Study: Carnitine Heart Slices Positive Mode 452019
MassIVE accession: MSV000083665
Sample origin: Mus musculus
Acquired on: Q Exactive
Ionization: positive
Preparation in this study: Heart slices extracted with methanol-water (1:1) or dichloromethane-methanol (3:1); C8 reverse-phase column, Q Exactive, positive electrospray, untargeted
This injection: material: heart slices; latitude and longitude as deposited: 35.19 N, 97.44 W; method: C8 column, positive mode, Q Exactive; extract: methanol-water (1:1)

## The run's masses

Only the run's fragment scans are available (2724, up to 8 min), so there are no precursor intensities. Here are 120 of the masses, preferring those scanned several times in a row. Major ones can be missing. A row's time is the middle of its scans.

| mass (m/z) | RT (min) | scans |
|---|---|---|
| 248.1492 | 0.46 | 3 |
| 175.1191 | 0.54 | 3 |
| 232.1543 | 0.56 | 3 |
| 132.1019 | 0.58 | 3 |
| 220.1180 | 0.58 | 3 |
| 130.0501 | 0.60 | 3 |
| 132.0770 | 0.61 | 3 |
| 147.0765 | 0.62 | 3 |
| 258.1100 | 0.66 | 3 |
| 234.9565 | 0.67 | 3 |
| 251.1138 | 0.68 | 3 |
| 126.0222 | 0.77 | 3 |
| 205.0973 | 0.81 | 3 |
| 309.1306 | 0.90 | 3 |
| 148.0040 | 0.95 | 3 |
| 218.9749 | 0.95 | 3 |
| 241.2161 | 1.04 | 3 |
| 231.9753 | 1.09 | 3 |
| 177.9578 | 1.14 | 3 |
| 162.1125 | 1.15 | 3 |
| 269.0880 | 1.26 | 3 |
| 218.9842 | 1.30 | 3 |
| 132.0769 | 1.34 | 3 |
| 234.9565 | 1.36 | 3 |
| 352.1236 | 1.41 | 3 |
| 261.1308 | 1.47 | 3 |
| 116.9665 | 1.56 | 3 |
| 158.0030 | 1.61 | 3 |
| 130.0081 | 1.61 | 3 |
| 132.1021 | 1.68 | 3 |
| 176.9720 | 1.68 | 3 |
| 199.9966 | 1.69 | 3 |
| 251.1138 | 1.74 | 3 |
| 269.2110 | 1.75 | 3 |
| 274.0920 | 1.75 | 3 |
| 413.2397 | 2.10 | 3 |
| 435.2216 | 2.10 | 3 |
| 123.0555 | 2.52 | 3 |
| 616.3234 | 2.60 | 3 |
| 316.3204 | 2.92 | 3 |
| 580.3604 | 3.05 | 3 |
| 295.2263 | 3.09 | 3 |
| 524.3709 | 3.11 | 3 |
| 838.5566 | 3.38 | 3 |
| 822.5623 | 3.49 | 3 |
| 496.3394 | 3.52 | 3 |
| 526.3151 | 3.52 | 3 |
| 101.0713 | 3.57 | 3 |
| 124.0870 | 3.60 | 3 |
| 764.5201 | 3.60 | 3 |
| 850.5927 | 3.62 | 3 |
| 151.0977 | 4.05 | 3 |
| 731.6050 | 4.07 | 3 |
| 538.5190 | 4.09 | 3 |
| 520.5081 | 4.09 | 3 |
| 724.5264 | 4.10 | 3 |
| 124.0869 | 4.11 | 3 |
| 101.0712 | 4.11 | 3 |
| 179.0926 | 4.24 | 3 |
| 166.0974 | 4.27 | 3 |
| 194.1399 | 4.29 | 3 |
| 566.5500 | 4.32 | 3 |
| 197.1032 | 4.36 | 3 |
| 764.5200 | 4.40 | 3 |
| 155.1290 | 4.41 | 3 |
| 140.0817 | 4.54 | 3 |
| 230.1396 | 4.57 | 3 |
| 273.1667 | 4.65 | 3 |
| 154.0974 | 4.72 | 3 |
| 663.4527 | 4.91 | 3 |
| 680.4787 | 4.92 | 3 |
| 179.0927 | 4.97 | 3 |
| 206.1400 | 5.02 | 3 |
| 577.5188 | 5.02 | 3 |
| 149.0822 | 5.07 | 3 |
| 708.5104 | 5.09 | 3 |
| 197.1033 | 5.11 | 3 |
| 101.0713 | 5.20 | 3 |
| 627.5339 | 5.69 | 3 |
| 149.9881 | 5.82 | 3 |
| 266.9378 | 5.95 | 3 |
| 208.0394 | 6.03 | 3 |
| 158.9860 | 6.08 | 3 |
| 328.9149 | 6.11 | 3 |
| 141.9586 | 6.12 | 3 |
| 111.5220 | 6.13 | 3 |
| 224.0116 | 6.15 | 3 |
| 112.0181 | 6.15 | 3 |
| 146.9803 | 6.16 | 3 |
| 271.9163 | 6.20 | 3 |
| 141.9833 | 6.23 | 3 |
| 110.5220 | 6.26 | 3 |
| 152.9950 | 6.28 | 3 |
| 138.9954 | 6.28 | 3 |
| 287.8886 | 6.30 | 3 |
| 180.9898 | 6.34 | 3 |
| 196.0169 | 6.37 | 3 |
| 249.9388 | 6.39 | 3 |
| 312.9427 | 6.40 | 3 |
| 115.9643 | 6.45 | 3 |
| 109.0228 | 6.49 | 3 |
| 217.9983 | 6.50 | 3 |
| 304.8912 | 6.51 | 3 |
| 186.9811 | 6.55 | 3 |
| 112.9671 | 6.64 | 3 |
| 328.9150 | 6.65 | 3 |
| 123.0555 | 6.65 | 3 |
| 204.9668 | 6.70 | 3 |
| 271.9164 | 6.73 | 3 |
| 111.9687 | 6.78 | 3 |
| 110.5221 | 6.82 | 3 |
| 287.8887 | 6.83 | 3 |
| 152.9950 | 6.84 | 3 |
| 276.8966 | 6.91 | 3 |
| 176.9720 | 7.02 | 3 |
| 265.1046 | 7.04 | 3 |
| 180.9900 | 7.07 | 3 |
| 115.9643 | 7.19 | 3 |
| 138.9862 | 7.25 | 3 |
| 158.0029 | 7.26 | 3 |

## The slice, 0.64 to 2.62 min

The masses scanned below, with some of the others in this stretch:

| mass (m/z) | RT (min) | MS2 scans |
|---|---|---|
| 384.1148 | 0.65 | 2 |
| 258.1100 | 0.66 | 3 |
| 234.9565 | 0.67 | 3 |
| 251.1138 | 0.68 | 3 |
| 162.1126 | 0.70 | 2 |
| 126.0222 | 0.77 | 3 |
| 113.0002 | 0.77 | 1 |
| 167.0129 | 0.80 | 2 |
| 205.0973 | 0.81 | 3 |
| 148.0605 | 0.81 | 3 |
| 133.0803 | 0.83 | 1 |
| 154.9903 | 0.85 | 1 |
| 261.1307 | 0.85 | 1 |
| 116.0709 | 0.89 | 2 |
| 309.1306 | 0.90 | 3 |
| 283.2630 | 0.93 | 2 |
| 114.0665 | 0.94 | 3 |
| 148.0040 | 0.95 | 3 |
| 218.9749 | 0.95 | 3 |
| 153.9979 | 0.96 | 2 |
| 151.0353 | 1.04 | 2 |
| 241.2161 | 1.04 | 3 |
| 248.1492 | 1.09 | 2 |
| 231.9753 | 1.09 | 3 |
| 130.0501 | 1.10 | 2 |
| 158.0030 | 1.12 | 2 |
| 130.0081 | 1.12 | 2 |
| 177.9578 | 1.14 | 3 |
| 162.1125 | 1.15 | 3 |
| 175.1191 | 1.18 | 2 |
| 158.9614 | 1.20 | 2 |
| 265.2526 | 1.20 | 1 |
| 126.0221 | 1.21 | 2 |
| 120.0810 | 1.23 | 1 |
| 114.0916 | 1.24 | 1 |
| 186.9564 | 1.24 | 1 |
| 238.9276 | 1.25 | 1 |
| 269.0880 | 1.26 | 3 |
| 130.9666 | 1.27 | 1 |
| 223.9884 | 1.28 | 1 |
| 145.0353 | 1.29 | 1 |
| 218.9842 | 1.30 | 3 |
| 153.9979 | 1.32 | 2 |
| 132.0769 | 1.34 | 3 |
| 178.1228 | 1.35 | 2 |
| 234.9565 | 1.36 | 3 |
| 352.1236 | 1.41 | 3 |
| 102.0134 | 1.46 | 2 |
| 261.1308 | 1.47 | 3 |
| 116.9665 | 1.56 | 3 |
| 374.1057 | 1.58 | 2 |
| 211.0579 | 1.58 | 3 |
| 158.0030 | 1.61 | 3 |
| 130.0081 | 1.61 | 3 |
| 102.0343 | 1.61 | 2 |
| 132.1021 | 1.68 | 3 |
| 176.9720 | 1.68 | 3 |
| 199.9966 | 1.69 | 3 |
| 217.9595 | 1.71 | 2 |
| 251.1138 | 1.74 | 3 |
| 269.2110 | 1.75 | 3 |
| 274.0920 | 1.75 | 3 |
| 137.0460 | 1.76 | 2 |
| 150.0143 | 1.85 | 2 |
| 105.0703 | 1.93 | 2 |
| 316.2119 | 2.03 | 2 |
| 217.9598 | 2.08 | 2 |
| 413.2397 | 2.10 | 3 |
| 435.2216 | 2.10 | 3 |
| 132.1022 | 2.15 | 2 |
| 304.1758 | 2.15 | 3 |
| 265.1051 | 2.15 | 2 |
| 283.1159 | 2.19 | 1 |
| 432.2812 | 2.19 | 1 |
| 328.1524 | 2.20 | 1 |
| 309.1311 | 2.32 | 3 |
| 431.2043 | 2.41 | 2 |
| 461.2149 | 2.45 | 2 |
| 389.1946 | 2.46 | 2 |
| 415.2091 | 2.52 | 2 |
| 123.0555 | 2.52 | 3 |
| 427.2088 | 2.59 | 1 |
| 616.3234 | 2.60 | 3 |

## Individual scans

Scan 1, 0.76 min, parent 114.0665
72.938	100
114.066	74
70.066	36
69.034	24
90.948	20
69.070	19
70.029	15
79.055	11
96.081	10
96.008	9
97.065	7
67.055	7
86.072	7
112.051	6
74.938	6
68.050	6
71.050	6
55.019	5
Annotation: Best ion formula, uncertain: C4H8N3O+. A better scan would help confirm this.

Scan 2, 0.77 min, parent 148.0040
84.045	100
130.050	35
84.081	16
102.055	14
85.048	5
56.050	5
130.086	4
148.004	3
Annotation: Best ion formula, uncertain: C2H7NNaO3S+. This spectrum alone may not be enough to confirm it. Much of the strong signal is not assigned to this ion.

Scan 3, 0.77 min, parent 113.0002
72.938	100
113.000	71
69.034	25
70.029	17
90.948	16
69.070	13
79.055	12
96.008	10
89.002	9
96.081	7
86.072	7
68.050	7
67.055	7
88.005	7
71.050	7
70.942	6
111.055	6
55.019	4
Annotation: Formula: undetermined. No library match.

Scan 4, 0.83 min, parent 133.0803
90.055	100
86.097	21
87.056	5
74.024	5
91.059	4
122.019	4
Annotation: Likely Creatine, CN(CC(=O)O)C(=N)N (C4H9N3O2, [M+H]+). What was isolated is the M+1 isotope of that ion. Estimated probability 0.79.

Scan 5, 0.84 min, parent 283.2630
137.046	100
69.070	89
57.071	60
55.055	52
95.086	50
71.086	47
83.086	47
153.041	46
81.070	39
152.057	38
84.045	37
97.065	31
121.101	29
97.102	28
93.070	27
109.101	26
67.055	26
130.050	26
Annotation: The ion is C18H35O2+. Estimated probability 1.00.
Fragment ions: 55.055 = C4H7+ | 57.071 = C4H9+ | 67.055 = C5H7+ | 69.070 = C5H9+ | 71.086 = C5H11+ | 81.070 = C6H9+ | 83.086 = C6H11+ | 93.070 = C7H9+ | 95.086 = C7H11+ | 97.065 = C6H9O+ | 97.102 = C7H13+ | 109.101 = C8H13+ | 121.101 = C9H13+

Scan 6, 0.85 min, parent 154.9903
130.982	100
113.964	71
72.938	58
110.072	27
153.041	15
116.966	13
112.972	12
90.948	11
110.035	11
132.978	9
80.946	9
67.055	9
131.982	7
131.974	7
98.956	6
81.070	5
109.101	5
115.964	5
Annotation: Reads as iron adduct ion (FeC4H7N2O+). A better scan would help confirm this. Estimated probability 0.92.

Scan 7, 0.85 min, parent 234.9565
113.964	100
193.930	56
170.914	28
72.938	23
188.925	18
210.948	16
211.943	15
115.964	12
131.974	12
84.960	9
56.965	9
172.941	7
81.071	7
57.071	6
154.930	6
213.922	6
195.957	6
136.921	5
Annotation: Likely inorganic or metal-containing ion. Estimated probability 0.80.

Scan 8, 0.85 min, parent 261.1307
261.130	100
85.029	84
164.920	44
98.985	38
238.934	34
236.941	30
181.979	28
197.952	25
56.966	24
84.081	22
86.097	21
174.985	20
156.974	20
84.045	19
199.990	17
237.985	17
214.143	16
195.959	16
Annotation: Low-mass fragments fit 86.097 C5H12N+, 84.045 C4H6NO+. Often a marker: 86.097 (leucine or isoleucine immonium), 84.045 (glutamate or glutamine fragment); isomers are possible. Formula: undetermined. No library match.

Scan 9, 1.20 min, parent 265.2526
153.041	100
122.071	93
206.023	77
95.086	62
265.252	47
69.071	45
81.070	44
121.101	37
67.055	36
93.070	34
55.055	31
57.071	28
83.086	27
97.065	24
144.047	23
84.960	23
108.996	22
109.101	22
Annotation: The ion is C18H33O+. Estimated probability 0.99.
Fragment ions: 55.055 = C4H7+ | 57.071 = C4H9+ | 67.055 = C5H7+ | 69.071 = C5H9+ | 81.070 = C6H9+ | 83.086 = C6H11+ | 93.070 = C7H9+ | 95.086 = C7H11+ | 97.065 = C6H9O+ | 109.101 = C8H13+ | 121.101 = C9H13+ | 265.252 = C18H33O+ (precursor)

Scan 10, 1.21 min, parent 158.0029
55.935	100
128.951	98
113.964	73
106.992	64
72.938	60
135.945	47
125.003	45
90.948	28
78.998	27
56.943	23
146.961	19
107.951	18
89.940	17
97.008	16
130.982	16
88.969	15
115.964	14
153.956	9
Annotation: Likely inorganic or metal-containing ion. Estimated probability 0.80.

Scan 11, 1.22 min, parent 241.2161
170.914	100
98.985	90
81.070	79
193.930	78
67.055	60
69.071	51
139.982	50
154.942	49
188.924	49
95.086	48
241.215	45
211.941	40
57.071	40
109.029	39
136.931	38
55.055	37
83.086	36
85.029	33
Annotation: Best ion formula, uncertain: C15H29O2+. A better scan would help confirm this.

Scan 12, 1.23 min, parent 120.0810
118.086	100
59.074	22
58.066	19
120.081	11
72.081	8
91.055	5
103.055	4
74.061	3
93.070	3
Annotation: The ion is C8H10N+. Much of the strong signal is not assigned to this ion.

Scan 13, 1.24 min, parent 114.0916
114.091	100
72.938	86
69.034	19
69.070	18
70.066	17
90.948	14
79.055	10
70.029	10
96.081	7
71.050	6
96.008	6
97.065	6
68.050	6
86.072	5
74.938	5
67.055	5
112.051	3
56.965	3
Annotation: C6H12NO+; most likely C6H11NO as [M+H]+. No structure assigned.

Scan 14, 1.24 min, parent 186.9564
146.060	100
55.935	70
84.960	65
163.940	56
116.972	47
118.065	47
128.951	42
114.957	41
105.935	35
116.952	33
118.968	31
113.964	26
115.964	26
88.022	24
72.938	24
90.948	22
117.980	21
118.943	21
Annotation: Likely inorganic or metal-containing ion. Estimated probability 0.80.

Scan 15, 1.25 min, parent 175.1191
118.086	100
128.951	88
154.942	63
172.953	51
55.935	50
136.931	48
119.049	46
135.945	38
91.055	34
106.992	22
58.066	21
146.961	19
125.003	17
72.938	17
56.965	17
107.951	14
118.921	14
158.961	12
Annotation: The ion is C6H15N4O2+. A better scan would help confirm this. Much of the strong signal is not assigned to this ion.

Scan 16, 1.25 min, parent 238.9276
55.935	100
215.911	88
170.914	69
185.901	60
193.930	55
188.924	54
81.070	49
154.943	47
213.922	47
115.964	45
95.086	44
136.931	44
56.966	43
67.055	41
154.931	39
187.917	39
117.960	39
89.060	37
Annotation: Likely inorganic or metal-containing ion. A better scan would help confirm this. Estimated probability 0.78.

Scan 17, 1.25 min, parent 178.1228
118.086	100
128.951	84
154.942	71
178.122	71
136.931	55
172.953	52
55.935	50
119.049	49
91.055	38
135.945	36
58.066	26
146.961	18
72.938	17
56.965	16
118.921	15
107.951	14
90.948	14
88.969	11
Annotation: Best ion formula, uncertain: C11H16NO+. A better scan would help confirm this. Much of the strong signal is not assigned to this ion.

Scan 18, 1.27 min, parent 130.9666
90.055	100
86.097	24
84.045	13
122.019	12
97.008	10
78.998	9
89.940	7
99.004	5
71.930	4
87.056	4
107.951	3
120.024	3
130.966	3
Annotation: Formula: undetermined. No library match.

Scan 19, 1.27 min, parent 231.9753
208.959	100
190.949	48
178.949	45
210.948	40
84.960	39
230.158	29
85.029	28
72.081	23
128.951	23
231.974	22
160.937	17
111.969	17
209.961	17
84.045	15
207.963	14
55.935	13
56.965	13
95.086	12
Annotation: Likely inorganic or metal-containing ion. A better scan would help confirm this. Estimated probability 0.78.

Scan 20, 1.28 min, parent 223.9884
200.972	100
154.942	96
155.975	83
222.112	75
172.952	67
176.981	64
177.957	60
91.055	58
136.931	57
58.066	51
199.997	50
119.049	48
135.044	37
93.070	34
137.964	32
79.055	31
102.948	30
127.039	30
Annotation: Likely inorganic or metal-containing ion. A better scan would help confirm this. Estimated probability 0.78.

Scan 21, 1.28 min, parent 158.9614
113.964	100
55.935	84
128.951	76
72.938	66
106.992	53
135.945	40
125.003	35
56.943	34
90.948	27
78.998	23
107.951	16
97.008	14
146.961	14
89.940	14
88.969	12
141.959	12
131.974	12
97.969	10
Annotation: Likely salt cluster ion. Estimated probability 0.80.

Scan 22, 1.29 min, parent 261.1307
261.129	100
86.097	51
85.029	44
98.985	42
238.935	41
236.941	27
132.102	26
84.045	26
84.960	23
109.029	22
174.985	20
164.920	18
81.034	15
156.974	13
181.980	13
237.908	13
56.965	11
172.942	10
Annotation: Low-mass fragments fit 86.097 C5H12N+, 84.045 C4H6NO+, 81.034 C5H5O+. Often a marker: 86.097 (leucine or isoleucine immonium), 84.045 (glutamate or glutamine fragment); isomers are possible. Formula: undetermined. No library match.

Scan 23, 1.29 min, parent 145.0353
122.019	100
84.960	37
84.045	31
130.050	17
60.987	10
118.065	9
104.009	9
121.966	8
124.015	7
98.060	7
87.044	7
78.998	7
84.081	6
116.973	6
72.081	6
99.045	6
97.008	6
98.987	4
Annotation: Formula: undetermined. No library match.

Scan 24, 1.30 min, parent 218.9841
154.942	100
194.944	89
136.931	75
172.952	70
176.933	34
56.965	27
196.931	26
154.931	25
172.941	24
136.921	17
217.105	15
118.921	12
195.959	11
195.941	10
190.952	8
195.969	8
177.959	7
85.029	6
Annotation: Likely inorganic or metal-containing ion. Estimated probability 0.80.

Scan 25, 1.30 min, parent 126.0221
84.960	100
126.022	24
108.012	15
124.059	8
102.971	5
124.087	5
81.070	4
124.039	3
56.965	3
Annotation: The ion is C2H8NO3S+. Much of the strong signal is not assigned to this ion.

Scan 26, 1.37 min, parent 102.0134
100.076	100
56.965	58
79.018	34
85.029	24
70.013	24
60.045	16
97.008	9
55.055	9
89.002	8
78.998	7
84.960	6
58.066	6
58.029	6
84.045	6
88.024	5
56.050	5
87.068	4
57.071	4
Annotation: Formula: undetermined. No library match.

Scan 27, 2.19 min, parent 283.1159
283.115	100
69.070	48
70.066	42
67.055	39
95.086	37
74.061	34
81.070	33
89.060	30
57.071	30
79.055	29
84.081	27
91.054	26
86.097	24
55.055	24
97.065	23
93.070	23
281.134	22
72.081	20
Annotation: Low-mass fragments fit 97.065 C6H9O+, 95.086 C7H11+, 93.070 C7H9+, 91.054 C7H7+, 89.060 C4H9O2+, 86.097 C5H12N+, 84.081 C5H10N+, 81.070 C6H9+, 79.055 C6H7+, 74.061 C3H8NO+, 72.081 C4H10N+, 70.066 C4H8N+, 69.070 C5H9+, 67.055 C5H7+, 57.071 C4H9+, 55.055 C4H7+. Often a marker: 91.054 (benzyl or tropylium), 89.060 (polyethylene glycol unit), 86.097 (leucine or isoleucine immonium); isomers are possible. Formula: undetermined. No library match.

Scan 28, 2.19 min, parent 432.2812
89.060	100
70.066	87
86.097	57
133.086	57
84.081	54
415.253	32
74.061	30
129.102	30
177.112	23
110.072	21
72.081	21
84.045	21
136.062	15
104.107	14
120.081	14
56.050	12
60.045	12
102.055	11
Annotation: Best ion formula, uncertain: C18H42NO10+. A better scan would help confirm this. Estimated probability 0.85.
Fragment ions: 89.060 = C4H9O2+ | 133.086 = C6H13O3+ | 177.112 = C8H17O4+

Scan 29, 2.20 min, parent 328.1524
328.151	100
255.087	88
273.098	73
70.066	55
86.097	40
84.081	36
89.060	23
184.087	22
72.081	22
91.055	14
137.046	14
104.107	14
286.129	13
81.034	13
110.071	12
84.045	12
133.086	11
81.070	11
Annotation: Low-mass fragments fit 110.071 C5H8N3+, 104.107 C5H14NO+, 91.055 C7H7+, 89.060 C4H9O2+, 86.097 C5H12N+, 84.081 C5H10N+, 84.045 C4H6NO+, 81.070 C6H9+, 81.034 C5H5O+, 72.081 C4H10N+, 70.066 C4H8N+. Often a marker: 104.107 (choline), 91.055 (benzyl or tropylium), 89.060 (polyethylene glycol unit); isomers are possible. Formula: undetermined. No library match.

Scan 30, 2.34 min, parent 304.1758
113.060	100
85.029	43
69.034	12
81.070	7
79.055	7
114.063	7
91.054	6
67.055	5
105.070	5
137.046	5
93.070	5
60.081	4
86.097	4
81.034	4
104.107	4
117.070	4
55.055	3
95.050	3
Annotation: CAR 7:1;O2, C14H25NO6, [M+H]+; acylcarnitine by its class-specific fragments.
Fragment ions: 60.081 = C3H10N+ | 67.055 = C5H7+ | 69.034 = C4H5O+ | 79.055 = C6H7+ | 81.034 = C5H5O+ | 81.070 = C6H9+ | 85.029 = C4H5O2+ | 86.097 = C5H12N+ | 91.054 = C7H7+ | 93.070 = C7H9+ | 105.070 = C8H9+ | 113.060 = C6H9O2+ | 137.046 = C4H9O5+

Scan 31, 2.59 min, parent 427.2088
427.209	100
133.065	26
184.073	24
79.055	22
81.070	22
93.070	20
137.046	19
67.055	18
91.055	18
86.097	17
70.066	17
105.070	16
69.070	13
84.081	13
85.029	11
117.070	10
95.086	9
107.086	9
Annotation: Low-mass fragments fit 137.046 C5H5N4O+, 117.070 C9H9+, 107.086 C8H11+, 105.070 C8H9+, 95.086 C7H11+, 93.070 C7H9+, 91.055 C7H7+, 86.097 C5H12N+, 85.029 C4H5O2+, 84.081 C5H10N+, 81.070 C6H9+, 79.055 C6H7+, 70.066 C4H8N+, 69.070 C5H9+, 67.055 C5H7+. Often a marker: 91.055 (benzyl or tropylium), 84.081 (lysine or pipecolate immonium), 70.066 (proline immonium); isomers are possible. Tentative formulas, best first: C21H27N6O4+, score 0.11. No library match.

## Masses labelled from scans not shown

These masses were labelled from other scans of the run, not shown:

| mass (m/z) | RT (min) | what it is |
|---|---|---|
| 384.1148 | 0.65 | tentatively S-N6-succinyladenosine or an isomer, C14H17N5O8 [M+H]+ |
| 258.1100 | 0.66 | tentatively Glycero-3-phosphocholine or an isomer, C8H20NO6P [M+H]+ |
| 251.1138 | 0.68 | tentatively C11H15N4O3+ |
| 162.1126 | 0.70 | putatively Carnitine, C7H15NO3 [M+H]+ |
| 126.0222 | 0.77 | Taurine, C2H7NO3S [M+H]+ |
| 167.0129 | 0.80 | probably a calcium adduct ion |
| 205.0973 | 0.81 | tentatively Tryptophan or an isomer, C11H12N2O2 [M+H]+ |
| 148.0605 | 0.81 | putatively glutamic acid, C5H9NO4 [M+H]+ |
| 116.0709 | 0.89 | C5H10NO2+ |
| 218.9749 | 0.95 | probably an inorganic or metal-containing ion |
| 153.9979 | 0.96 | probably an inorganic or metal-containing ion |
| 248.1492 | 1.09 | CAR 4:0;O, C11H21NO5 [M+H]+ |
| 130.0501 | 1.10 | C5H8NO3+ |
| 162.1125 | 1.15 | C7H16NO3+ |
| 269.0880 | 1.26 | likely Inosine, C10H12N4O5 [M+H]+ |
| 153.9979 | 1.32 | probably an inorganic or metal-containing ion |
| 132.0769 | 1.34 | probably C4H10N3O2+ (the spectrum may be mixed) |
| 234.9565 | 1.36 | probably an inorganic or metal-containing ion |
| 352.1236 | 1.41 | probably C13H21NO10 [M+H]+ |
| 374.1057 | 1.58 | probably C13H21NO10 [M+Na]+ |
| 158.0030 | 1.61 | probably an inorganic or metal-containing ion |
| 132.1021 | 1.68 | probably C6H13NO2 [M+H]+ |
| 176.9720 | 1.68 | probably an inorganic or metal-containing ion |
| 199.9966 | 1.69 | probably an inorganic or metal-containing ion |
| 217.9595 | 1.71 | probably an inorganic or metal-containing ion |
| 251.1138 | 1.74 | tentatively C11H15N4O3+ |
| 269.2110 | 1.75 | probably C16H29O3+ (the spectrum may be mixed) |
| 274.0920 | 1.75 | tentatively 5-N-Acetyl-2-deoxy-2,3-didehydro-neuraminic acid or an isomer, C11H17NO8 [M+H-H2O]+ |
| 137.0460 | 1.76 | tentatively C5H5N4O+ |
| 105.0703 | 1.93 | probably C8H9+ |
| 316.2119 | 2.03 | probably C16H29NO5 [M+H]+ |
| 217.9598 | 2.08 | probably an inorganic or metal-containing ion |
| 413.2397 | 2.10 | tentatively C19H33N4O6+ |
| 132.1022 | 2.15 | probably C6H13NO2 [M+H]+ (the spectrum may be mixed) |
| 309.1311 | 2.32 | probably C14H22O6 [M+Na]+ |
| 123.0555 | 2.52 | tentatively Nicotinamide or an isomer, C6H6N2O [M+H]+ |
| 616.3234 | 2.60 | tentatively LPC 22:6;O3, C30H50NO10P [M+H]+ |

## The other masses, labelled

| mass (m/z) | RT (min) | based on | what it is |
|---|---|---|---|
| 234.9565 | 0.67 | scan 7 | probably an inorganic or metal-containing ion |
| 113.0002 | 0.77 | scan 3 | unlabelled |
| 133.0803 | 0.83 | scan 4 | perhaps an isotope peak of C4H10N3O2+ |
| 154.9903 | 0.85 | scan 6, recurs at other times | probably an iron adduct ion (perhaps background, or a peak's tail) |
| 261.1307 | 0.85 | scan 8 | unlabelled |
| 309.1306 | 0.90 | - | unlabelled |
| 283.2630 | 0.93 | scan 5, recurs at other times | C18H35O2+ (perhaps background, or a peak's tail) |
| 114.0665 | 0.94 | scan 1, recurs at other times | tentatively C4H8N3O+ (perhaps background, or a peak's tail) |
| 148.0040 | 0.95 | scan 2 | tentatively C2H7NNaO3S+ (the spectrum may be mixed) |
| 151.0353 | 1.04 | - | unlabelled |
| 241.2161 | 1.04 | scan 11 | tentatively C15H29O2+ |
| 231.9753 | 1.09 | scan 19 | probably an inorganic or metal-containing ion |
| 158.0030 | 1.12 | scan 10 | probably an inorganic or metal-containing ion |
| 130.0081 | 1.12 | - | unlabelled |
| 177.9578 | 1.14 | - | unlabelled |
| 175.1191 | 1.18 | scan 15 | probably C6H15N4O2+ (the spectrum may be mixed) |
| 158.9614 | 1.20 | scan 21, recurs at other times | probably a salt cluster ion (perhaps background, or a peak's tail) |
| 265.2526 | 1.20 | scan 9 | C18H33O+ |
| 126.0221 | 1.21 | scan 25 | probably C2H8NO3S+ (the spectrum may be mixed) |
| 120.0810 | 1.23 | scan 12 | probably C8H10N+ (the spectrum may be mixed) |
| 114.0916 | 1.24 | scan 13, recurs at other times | probably C6H11NO [M+H]+ (perhaps background, or a peak's tail) |
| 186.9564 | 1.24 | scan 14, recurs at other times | probably an inorganic or metal-containing ion (perhaps background, or a peak's tail) |
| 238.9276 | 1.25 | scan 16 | probably an inorganic or metal-containing ion |
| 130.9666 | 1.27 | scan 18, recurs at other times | unlabelled (perhaps background, or a peak's tail) |
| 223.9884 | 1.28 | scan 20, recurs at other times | probably an inorganic or metal-containing ion (perhaps background, or a peak's tail) |
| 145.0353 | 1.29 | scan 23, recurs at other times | unlabelled (perhaps background, or a peak's tail) |
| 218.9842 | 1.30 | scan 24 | probably an inorganic or metal-containing ion |
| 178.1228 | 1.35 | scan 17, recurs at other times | tentatively C11H16NO+ (the spectrum may be mixed) (perhaps background, or a peak's tail) |
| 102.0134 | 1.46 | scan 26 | unlabelled |
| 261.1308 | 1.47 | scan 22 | unlabelled |
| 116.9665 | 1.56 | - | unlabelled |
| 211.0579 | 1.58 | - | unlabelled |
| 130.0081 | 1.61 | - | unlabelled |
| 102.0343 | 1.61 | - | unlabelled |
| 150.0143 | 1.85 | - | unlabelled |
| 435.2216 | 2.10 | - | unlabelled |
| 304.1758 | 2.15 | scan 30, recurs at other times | CAR 7:1;O2, C14H25NO6 [M+H]+ (perhaps background, or a peak's tail) |
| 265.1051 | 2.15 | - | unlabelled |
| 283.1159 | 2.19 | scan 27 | unlabelled |
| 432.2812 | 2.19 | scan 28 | tentatively C18H42NO10+ |
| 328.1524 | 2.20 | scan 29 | unlabelled |
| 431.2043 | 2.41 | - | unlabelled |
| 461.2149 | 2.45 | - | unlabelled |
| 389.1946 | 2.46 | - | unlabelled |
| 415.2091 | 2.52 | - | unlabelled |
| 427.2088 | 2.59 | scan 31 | unlabelled |